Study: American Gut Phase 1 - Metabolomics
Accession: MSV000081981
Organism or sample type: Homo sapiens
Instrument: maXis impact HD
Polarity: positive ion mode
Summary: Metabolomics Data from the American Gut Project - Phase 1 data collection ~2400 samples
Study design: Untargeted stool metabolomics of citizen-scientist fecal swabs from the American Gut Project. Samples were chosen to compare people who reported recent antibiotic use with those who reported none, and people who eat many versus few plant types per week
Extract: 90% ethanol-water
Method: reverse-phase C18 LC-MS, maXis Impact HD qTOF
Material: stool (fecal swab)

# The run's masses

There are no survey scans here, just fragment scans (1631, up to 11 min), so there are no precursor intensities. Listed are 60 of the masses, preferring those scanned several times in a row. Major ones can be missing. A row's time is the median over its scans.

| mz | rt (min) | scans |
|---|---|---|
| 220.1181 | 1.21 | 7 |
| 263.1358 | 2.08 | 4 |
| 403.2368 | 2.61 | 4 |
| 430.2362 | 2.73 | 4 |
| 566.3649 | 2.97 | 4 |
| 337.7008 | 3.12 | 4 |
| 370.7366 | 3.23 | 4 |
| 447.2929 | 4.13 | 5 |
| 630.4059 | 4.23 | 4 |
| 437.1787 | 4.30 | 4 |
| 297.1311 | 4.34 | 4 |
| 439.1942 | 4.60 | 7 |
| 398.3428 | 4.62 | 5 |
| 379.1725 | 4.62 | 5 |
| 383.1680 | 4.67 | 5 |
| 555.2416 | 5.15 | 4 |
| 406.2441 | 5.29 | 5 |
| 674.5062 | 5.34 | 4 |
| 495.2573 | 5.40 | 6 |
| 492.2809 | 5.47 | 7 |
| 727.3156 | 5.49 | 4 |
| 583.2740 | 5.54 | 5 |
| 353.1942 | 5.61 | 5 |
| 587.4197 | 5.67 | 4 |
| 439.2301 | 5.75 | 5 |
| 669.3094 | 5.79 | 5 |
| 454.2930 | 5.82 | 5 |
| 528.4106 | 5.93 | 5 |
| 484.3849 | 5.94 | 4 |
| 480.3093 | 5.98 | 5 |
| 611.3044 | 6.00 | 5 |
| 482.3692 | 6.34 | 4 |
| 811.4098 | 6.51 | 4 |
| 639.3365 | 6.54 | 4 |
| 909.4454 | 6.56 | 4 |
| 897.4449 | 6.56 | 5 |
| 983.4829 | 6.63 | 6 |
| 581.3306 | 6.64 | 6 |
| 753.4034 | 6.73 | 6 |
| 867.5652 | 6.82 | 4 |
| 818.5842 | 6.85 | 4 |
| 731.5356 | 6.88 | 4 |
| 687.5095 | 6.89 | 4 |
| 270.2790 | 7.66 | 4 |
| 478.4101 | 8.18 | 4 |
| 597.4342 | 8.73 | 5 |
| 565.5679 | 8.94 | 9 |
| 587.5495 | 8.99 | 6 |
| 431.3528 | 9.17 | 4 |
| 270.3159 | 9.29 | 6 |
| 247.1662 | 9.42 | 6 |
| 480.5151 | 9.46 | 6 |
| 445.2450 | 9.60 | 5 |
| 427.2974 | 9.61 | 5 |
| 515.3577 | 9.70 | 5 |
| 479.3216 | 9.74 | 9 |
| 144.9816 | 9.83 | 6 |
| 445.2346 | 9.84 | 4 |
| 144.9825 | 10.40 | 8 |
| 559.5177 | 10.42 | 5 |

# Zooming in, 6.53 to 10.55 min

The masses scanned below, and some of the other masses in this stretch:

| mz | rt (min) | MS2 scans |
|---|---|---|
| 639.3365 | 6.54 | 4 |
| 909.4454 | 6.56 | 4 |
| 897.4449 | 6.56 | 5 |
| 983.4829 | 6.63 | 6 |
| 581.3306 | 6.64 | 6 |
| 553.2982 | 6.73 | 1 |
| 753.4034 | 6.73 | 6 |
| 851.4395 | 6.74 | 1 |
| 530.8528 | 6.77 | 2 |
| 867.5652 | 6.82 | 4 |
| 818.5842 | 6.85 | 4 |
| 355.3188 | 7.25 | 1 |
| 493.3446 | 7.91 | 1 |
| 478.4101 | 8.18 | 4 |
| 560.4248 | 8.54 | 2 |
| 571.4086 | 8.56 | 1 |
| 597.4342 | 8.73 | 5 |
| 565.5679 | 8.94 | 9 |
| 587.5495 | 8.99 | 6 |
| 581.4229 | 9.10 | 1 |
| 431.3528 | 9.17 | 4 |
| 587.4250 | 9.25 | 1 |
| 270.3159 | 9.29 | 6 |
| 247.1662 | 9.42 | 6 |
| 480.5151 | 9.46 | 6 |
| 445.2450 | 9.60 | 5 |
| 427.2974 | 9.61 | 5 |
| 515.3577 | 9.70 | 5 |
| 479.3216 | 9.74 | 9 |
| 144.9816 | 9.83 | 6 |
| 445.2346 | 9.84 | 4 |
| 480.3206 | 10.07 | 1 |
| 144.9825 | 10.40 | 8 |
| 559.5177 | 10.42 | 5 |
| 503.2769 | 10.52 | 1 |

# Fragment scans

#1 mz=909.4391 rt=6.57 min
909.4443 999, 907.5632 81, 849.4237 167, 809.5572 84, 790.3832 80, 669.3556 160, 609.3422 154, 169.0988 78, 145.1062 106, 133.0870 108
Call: Tentative composition C44H70NaO18+. A better scan would help confirm this. (p = 0.80).
Peaks:
  849.4237: C42H66NaO16+ (C2H4O2 lost)
  909.4443: C44H70NaO18+ precursor

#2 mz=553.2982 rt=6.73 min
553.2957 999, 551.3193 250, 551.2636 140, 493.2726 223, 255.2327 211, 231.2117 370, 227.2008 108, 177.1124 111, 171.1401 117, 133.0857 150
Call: Unassigned.

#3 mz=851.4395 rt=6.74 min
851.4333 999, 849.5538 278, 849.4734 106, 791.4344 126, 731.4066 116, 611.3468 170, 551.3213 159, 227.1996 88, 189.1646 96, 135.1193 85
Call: Tentative composition C42H68NaO16+. A better scan would help confirm this.

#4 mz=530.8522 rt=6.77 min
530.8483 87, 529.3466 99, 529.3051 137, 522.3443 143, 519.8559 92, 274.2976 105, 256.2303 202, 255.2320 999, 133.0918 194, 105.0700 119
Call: Fragments with one fitting formula: 105.0700 C8H9+.

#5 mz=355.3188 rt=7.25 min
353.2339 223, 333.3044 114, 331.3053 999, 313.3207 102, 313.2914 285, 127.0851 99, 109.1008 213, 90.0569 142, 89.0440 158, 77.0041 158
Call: Fragments with one fitting formula: 109.1008 C8H13+.

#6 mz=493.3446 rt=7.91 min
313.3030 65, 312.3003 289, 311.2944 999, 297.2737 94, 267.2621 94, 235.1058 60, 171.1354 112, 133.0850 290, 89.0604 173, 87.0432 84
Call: Fragments with one fitting formula: 89.0604 C4H9O2+, 87.0432 C4H7O2+. Often a marker: 89.0604 (polyethylene glycol unit); isomers are possible.

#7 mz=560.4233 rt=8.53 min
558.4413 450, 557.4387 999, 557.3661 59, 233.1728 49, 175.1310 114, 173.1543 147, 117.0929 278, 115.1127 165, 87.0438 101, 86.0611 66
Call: Fragments with one fitting formula: 173.1543 C10H21O2+, 87.0438 C4H7O2+.

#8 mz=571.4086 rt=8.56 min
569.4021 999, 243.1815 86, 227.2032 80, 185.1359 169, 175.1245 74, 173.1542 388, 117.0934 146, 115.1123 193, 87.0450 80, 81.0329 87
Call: Fragments with one fitting formula: 173.1542 C10H21O2+, 115.1123 C7H15O+.

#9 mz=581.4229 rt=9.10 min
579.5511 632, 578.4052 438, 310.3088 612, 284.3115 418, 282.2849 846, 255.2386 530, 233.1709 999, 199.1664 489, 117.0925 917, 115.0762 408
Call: Tentative composition C30H61O10+. A better scan would help confirm this.

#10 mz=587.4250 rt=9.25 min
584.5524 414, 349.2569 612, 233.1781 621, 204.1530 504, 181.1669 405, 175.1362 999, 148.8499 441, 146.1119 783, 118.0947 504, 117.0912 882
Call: Fragments with one fitting formula: 117.0912 C6H13O2+.

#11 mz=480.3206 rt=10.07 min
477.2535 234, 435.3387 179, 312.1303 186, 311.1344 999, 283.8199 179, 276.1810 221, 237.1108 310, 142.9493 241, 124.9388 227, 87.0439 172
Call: Fragments with one fitting formula: 87.0439 C4H7O2+.

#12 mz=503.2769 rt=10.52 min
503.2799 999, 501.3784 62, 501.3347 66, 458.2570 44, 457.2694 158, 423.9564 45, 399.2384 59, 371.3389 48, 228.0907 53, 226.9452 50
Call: Neutral losses: CH3NO to 458.2570, CH2O2 to 457.2694.

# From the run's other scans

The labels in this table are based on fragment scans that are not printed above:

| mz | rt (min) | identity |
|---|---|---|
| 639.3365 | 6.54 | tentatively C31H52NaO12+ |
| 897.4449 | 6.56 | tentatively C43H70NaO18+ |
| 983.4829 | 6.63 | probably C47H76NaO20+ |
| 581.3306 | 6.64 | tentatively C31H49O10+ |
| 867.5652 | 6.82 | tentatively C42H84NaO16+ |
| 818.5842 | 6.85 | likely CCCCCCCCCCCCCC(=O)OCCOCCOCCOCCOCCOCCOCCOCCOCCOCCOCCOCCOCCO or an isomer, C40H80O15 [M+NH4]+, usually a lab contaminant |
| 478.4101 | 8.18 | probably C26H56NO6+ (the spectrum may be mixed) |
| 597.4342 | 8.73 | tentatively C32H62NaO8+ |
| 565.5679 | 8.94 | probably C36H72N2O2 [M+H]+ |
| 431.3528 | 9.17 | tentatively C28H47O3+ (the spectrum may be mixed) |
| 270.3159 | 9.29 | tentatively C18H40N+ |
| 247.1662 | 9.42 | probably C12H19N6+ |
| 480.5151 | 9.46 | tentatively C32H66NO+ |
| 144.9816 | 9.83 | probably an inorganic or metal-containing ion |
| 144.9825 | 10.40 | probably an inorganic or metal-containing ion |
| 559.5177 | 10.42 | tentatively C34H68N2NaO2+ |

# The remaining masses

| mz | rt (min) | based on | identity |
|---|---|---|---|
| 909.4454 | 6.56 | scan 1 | tentatively C44H70NaO18+ |
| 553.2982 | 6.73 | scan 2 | unknown |
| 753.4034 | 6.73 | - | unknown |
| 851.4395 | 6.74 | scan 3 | tentatively C42H68NaO16+ |
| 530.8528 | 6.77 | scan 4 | unknown |
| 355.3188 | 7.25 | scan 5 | unknown |
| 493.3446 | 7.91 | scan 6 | unknown |
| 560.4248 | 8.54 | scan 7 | unknown |
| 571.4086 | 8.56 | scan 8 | unknown |
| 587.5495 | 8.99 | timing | probably [M+Na]+ of the molecule that gives 565.5679 (C36H72N2O2) |
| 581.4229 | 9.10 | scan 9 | tentatively C30H61O10+ |
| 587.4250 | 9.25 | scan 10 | unknown |
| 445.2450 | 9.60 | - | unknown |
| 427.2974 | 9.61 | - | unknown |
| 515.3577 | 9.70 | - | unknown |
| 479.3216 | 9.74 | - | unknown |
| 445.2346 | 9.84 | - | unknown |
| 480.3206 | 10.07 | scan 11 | unknown |
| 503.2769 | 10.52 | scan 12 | unknown |

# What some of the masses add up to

- At 8.94 min, 2 masses probably come from one molecule, C36H72N2O2: 565.5679 [M+H]+ and 587.5495 [M+Na]+.